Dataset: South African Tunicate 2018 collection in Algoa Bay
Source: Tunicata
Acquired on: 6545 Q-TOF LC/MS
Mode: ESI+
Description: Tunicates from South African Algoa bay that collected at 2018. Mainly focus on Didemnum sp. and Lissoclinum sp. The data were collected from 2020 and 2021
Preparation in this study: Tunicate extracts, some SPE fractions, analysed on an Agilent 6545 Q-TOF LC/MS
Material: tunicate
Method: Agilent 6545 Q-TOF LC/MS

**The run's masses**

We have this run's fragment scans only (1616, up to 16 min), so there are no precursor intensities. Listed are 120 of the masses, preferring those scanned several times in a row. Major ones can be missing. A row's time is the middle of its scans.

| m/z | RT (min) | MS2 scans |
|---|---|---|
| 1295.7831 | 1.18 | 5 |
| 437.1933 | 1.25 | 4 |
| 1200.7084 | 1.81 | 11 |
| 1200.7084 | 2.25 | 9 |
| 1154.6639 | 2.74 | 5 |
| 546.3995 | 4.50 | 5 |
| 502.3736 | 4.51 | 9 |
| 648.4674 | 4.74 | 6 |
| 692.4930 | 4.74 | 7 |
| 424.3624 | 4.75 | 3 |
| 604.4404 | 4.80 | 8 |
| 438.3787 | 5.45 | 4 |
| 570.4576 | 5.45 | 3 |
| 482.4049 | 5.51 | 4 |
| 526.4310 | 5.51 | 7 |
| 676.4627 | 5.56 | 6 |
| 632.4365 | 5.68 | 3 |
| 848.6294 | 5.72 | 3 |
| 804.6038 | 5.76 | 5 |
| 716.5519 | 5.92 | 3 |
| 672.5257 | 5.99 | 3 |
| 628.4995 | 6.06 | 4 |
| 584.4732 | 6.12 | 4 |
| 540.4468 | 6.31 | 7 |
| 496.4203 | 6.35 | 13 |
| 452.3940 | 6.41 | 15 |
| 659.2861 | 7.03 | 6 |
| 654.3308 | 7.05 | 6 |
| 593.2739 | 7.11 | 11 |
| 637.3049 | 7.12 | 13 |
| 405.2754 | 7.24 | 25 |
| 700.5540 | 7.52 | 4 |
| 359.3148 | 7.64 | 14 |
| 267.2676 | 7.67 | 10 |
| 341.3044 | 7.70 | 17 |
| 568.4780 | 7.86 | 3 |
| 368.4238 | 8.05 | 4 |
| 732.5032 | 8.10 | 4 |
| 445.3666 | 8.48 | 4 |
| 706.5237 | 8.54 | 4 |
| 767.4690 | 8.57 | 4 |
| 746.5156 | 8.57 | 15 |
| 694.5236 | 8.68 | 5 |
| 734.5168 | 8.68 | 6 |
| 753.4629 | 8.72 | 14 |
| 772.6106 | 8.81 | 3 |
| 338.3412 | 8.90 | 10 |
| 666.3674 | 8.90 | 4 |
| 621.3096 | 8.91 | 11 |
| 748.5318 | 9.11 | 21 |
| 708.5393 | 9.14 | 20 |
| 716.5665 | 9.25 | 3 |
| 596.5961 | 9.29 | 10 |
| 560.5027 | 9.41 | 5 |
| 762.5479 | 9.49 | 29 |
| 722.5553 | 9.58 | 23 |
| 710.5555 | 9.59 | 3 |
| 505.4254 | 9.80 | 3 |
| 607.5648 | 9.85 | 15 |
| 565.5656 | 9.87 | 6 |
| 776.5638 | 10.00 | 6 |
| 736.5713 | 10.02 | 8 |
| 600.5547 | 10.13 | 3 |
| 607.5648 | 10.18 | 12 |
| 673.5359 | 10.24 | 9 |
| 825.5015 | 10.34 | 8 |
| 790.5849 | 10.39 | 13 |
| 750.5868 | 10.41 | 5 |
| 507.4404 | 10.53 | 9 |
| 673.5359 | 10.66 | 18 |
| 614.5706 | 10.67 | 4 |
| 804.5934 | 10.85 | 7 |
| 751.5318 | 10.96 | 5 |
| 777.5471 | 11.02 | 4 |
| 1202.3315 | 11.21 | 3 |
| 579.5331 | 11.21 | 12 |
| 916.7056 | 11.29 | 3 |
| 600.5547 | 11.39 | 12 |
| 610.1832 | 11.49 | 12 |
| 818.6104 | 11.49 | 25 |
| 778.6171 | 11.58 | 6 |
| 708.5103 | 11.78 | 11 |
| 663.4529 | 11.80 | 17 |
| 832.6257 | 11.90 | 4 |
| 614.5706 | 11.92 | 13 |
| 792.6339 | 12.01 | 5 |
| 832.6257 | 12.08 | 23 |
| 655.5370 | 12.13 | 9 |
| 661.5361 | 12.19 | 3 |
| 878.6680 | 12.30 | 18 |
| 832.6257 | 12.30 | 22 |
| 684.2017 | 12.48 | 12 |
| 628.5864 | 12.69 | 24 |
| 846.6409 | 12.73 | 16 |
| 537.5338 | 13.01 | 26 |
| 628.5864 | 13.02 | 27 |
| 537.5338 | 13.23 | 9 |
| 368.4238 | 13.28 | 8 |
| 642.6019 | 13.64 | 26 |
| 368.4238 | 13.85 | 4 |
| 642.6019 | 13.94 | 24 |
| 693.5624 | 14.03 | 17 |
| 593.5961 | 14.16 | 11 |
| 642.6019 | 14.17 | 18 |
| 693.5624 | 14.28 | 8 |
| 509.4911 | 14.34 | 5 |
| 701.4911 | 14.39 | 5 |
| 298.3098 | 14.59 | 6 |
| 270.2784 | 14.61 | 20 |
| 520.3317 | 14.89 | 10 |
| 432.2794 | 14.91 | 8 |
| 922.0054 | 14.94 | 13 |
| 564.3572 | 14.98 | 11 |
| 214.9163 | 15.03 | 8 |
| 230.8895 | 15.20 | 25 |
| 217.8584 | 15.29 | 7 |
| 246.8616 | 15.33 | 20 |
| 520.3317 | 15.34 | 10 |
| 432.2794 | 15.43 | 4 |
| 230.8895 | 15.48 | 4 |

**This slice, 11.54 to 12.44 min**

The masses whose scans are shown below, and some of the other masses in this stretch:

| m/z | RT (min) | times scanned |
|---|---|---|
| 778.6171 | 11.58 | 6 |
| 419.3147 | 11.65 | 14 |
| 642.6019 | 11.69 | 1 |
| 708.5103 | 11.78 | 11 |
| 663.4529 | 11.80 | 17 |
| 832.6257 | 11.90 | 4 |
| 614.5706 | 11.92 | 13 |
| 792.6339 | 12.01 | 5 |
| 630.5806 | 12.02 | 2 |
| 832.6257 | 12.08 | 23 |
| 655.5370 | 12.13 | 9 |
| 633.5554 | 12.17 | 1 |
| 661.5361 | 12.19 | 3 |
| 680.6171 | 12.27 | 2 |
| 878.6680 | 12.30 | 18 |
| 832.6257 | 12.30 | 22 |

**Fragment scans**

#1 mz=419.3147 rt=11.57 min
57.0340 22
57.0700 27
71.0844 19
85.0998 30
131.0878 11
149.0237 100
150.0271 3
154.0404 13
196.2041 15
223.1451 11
Fragments with one fitting formula: 57.0700 C4H9+, 57.0340 C3H5O+. Formula candidates: C26H43O4+, score 0.47. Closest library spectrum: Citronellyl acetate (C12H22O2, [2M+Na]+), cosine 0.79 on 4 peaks; too weak to name it.

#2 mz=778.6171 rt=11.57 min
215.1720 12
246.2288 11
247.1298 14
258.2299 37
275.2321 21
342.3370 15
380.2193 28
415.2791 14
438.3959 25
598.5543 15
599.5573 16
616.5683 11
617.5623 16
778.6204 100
Ion formula probably C46H84NO8+. This scan alone may not settle the call.
Peak assignments:
- 778.6204 precursor
- 617.5623 C44H73O+
- 616.5683 C40H74NO3+ (C6H10O5 lost)
- 598.5543 C40H72NO2+ (C6H12O6 lost)
- 438.3959 C27H52NO3+
- 380.2193 C21H32O6+•
- 342.3370 C21H44NO2+

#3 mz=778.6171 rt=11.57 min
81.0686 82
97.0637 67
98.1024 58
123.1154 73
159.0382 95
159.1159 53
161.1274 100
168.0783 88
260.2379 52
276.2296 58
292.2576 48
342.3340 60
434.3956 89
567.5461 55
Ion formula probably C46H84NO8+. This scan alone may not settle the call.

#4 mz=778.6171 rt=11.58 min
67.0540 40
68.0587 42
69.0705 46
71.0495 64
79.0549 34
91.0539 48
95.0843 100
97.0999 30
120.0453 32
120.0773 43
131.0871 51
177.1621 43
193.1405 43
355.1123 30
Ion formula probably C46H84NO8+. This scan alone may not settle the call.

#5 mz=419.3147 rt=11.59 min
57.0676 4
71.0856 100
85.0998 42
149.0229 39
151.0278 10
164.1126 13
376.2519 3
Likely formula C26H42O4 ([M+H]+, ion C26H43O4+). This scan alone may not settle the call.
Chance of each structure for C26H42O4 [M+H]+:
- 12% Bis(3,5,5-trimethylhexyl) phthalate, CC(CCOC(=O)c1ccccc1C(=O)OCCC(C)CC(C)(C)C)CC(C)(C)C
- 11% Diisononyl phthalate, CC(C)CCCCCCOC(=O)c1ccccc1C(=O)OCCCCCCC(C)C
- 3% CC(C)CCCCCCCOC(=O)c1ccccc1C(=O)OCCCCCC(C)C
- 74% other
Peak assignments:
- 149.0229 C8H5O3+
- 71.0856 C5H11+

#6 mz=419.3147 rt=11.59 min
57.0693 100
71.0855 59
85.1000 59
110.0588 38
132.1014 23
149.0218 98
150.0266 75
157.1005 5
The ion is C26H43O4+. This scan alone may not settle the call.

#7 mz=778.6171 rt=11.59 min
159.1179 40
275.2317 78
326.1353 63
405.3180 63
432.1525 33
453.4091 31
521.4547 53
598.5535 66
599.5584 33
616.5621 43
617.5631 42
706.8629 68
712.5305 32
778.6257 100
Precursor loses C6H10O5 to 616.5621, C6H12O6 to 598.5535. No formula scored well. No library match.

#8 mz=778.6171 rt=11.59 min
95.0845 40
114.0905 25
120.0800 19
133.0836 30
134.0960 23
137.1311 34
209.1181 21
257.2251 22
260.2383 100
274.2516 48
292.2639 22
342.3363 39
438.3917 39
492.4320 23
Ion formula probably C46H84NO8+. This scan alone may not settle the call.
Peak assignments:
- 438.3917 C27H52NO3+
- 342.3363 C21H44NO2+
- 292.2639 C19H34NO+
- 274.2516 C19H32N+
- 260.2383 C18H30N+
- 257.2251 C19H29+
- 209.1181 C12H17O3+
- 134.0960 C9H12N+
- 120.0800 C8H10N+
- 114.0905 C6H12NO+
- 95.0845 C7H11+

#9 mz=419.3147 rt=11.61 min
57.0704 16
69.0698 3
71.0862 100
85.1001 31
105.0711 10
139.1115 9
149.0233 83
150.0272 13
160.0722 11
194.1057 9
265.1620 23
Fragments with one fitting formula: 71.0862 C5H11+, 57.0704 C4H9+. No formula scored well. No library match.

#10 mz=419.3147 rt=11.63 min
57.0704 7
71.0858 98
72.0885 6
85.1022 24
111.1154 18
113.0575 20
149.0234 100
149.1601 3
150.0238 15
Formula candidates: C26H43O4+, score 0.64. Top candidate: [M+H]+ of C26H42O4. Under C26H43O4+: assigned product ions: 149.0234 C8H5O3+, 71.0858 C5H11+, 57.0704 C4H9+. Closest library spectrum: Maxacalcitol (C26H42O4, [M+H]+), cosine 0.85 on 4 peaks; too weak to name it.

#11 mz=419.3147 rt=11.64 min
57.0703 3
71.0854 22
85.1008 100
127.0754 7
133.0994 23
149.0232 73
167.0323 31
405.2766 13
Likely formula C26H42O4 ([M+H]+, ion C26H43O4+).
Peak assignments:
- 149.0232 C8H5O3+
- 127.0754 C7H11O2+
- 85.1008 C6H13+
- 71.0854 C5H11+

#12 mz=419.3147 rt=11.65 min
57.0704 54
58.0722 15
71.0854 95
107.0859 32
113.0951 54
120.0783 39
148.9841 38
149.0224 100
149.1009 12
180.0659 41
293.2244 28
Likely formula C26H42O4 ([M+H]+, ion C26H43O4+). Likely class: Benzene and substituted derivatives.
Chance of each structure for C26H42O4 [M+H]+:
- 11% Diisononyl phthalate, CC(C)CCCCCCOC(=O)c1ccccc1C(=O)OCCCCCCC(C)C
- 6% Octyl decyl phthalate, CCCCCCCCCCOC(=O)c1ccccc1C(=O)OCCCCCCCC
- 5% CC(C)CCCCCCCCOC(=O)c1ccccc1C(=O)OCCCCC(C)C
- 3% CC(C)CCCCCCCOC(=O)c1ccccc1C(=O)OCCCCCC(C)C
- 75% other
Peak assignments:
- 149.0224 C8H5O3+
- 113.0951 C7H13O+
- 107.0859 C8H11+
- 71.0854 C5H11+
- 57.0704 C4H9+

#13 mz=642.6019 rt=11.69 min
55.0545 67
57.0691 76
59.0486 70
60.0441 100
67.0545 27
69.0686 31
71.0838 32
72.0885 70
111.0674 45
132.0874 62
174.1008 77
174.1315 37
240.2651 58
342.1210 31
Ion formula probably C39H80NO5+.

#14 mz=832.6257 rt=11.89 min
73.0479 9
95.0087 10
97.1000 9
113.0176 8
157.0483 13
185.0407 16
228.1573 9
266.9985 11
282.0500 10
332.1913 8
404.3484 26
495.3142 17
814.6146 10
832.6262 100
Precursor loses H2O to 814.6146. No formula scored well. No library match.

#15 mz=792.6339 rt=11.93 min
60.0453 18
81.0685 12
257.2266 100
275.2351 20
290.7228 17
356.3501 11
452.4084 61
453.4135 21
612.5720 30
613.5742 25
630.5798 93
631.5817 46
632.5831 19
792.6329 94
A weak lead: HexCer 41:4;O2, C47H85NO8, [M+H]+.
Peak assignments:
- 792.6329 precursor
- 630.5798 C41H76NO3+ (C6H10O5 lost)
- 613.5742 C38H77O5+ (C9H9NO3 lost)
- 612.5720 C41H74NO2+ (C6H12O6 lost)
- 452.4084 C28H54NO3+
- 356.3501 C22H46NO2+
- 257.2266 C19H29+
- 60.0453 C2H6NO+

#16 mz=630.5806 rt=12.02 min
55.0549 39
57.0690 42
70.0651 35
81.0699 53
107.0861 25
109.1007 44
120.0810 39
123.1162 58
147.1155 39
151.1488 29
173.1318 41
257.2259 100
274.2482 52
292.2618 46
Formula candidates: C41H76NO3+, score 0.69. Under C41H76NO3+: fragments: 292.2618 C19H34NO+, 257.2259 C19H29+, 173.1318 C13H17+, 151.1488 C11H19+, 123.1162 C9H15+, 120.0810 C8H10N+, 109.1007 C8H13+, 107.0861 C8H11+, 81.0699 C6H9+, 70.0651 C4H8N+, 57.0690 C4H9+, 55.0549 C4H7+. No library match.

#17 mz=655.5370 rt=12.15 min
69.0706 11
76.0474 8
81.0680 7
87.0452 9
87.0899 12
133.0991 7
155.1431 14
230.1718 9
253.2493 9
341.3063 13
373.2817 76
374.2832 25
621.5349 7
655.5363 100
The ion is C39H72N2NaO4+. This ion alone may not settle the call.
Peak assignments:
- 655.5363 precursor
- 373.2817 C21H38N2NaO2+
- 341.3063 C21H41O3+
- 155.1431 C10H19O+
- 69.0706 C5H9+

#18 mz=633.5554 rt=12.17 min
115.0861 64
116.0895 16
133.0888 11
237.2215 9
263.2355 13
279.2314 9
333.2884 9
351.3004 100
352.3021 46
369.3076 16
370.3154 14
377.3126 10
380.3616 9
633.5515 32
The ion is C39H73N2O4+.
Peak assignments:
- 633.5515 precursor
- 351.3004 C21H39N2O2+
- 333.2884 C21H37N2O+
- 279.2314 C18H31O2+
- 263.2355 C18H31O+
- 237.2215 C16H29O+
- 115.0861 C5H11N2O+

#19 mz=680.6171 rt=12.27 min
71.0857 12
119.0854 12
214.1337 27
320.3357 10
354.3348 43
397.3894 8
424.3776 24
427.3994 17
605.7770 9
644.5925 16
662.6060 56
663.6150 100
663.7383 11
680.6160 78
A weak lead: Cer 42:2;O4, C42H81NO5, [M+H]+.
Peak assignments:
- 680.6160 precursor
- 662.6060 C42H80NO4+ (H2O lost)
- 424.3776 C26H50NO3+
- 354.3348 C22H44NO2+
- 119.0854 C9H11+
- 71.0857 C5H11+

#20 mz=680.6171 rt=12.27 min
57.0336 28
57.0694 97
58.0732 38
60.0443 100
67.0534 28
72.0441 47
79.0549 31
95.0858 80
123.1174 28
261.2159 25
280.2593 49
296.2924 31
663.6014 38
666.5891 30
Ion formula probably C42H82NO5+.
Chance of each structure for C42H78O5 [M+NH4]+:
- 10% CCCCCCCCC=CCCCCCCCC(=O)OCC(CC)(CO)COC(=O)CCCCCCCC=CCCCCCCCC
- 90% other
Peak assignments:
- 123.1174 C9H15+
- 95.0858 C7H11+
- 79.0549 C6H7+
- 72.0441 C3H6NO+
- 67.0534 C5H7+
- 60.0443 C2H6NO+
- 57.0694 C4H9+
- 57.0336 C3H5O+

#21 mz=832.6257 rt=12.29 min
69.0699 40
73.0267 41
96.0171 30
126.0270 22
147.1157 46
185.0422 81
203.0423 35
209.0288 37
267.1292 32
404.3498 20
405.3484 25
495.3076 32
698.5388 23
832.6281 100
Ion formula probably C47H87NNaO9+. This scan alone may not settle the call.

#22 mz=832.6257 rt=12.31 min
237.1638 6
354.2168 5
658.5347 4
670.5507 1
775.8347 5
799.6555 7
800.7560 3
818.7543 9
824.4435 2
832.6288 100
Ion formula probably C47H87NNaO9+. This scan alone may not settle the call.

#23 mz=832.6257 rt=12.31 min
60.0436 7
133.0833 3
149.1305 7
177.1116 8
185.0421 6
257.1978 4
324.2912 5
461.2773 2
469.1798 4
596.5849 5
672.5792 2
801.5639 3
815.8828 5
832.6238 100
Likely the lipid HexCer 41:3;O3 (C47H87NO9, [M+Na]+). This scan alone may not settle the call.
Peak assignments:
- 832.6238 precursor
- 672.5792 C39H78NO7+ (C8H9NaO2 lost)
- 324.2912 C20H38NO2+
- 185.0421 C6H10NaO5+
- 60.0436 C2H6NO+

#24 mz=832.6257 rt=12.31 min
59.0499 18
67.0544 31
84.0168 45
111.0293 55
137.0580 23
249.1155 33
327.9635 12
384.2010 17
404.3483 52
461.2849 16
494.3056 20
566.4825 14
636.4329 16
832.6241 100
Likely the lipid HexCer 41:3;O3 (C47H87NO9, [M+Na]+). This scan alone may not settle the call.
Peak assignments:
- 832.6241 precursor
- 461.2849 C25H42NaO6+
- 404.3483 C24H47NNaO2+
- 249.1155 C17H15NO+•
- 137.0580 C6H10NaO2+
- 111.0293 C2H7O5+
- 67.0544 C5H7+
- 59.0499 C3H7O+

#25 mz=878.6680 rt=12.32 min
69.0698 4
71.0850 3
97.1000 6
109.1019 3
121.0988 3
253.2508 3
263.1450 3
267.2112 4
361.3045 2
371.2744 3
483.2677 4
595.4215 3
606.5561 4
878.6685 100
Fragments with one fitting formula: 109.1019 C8H13+, 71.0850 C5H11+, 69.0698 C5H9+. No formula scored well. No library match.

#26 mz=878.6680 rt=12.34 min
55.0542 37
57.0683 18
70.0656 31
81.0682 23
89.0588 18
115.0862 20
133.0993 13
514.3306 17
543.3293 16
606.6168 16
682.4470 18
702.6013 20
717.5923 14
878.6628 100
Fragments with one fitting formula: 115.0862 C5H11N2O+, 89.0588 C4H9O2+, 70.0656 C4H8N+, 55.0542 C4H7+. Possible markers: 89.0588 (polyethylene glycol unit), 70.0656 (proline immonium). No formula scored well. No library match.

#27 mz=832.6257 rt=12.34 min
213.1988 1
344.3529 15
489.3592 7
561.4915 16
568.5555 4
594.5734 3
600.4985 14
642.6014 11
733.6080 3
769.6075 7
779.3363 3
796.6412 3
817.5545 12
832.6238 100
Ion formula probably C47H87NNaO9+. This scan alone may not settle the call.
Peak assignments:
- 832.6238 precursor
- 642.6014 C39H80NO5+ (C8H7NaO4 lost)
- 489.3592 C30H49O5+
- 344.3529 C21H46NO2+

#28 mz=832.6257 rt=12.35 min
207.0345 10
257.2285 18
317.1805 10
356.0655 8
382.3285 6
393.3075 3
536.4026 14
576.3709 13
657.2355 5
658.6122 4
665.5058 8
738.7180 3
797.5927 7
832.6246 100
Ion formula probably C47H87NNaO9+. This scan alone may not settle the call.

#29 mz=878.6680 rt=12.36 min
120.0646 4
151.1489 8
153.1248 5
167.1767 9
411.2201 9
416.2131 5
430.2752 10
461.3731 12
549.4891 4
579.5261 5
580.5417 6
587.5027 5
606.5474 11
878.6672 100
Fragments with one fitting formula: 151.1489 C11H19+, 120.0646 C4H10NO3+. No formula scored well. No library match.

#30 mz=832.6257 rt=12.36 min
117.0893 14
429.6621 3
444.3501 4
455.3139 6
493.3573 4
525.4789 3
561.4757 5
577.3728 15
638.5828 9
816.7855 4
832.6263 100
A weak lead: HexCer 41:3;O3, C47H87NO9, [M+Na]+. This scan alone may not settle the call.
Peak assignments:
- 832.6263 precursor
- 638.5828 C41H77NNaO2+ (C6H10O7 lost)
- 577.3728 C31H54NaO8+
- 561.4757 C35H63NO4+•

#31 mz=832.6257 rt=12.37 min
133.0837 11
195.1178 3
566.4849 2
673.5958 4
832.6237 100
Ion formula probably C47H87NNaO9+. This scan alone may not settle the call.

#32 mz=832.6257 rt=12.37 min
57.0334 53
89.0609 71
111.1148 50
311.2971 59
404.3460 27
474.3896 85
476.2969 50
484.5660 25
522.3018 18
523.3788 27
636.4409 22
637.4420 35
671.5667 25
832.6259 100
Ion formula probably C47H87NNaO9+. This scan alone may not settle the call.

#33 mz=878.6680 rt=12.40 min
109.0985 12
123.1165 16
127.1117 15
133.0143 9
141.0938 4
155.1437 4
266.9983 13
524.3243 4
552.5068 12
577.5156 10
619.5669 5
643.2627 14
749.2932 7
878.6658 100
Fragments with one fitting formula: 155.1437 C10H19O+, 123.1165 C9H15+. No formula scored well. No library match.

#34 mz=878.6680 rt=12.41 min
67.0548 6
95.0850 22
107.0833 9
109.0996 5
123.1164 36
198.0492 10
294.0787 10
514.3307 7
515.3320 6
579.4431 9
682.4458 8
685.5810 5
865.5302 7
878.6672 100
Fragments with one fitting formula: 123.1164 C9H15+, 95.0850 C7H11+, 67.0548 C5H7+. No formula scored well. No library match.

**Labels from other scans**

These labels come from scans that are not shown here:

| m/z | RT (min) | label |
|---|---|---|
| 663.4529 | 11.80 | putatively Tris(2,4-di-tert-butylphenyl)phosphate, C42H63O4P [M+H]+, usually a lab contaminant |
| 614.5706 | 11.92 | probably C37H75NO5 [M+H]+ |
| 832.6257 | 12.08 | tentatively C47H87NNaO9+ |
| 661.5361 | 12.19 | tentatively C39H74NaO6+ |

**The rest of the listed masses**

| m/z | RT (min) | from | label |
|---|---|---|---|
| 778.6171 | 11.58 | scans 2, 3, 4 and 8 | tentatively C46H84NO8+ |
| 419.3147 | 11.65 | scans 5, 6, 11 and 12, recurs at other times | probably C26H42O4 [M+H]+ (perhaps background, or a peak's tail) |
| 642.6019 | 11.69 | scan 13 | tentatively C39H80NO5+ |
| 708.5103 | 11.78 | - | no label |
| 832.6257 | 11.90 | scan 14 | no label |
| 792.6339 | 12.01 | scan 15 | tentatively HexCer 41:4;O2, C47H85NO8 [M+H]+ |
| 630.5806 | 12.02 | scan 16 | no label |
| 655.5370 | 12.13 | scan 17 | probably C39H72N2NaO4+ |
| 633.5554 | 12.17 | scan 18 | C39H73N2O4+ |
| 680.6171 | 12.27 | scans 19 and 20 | tentatively Cer 42:2;O4, C42H81NO5 [M+H]+ |
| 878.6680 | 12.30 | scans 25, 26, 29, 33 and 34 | no label |
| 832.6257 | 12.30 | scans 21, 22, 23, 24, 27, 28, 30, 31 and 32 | likely HexCer 41:3;O3, C47H87NO9 [M+Na]+ |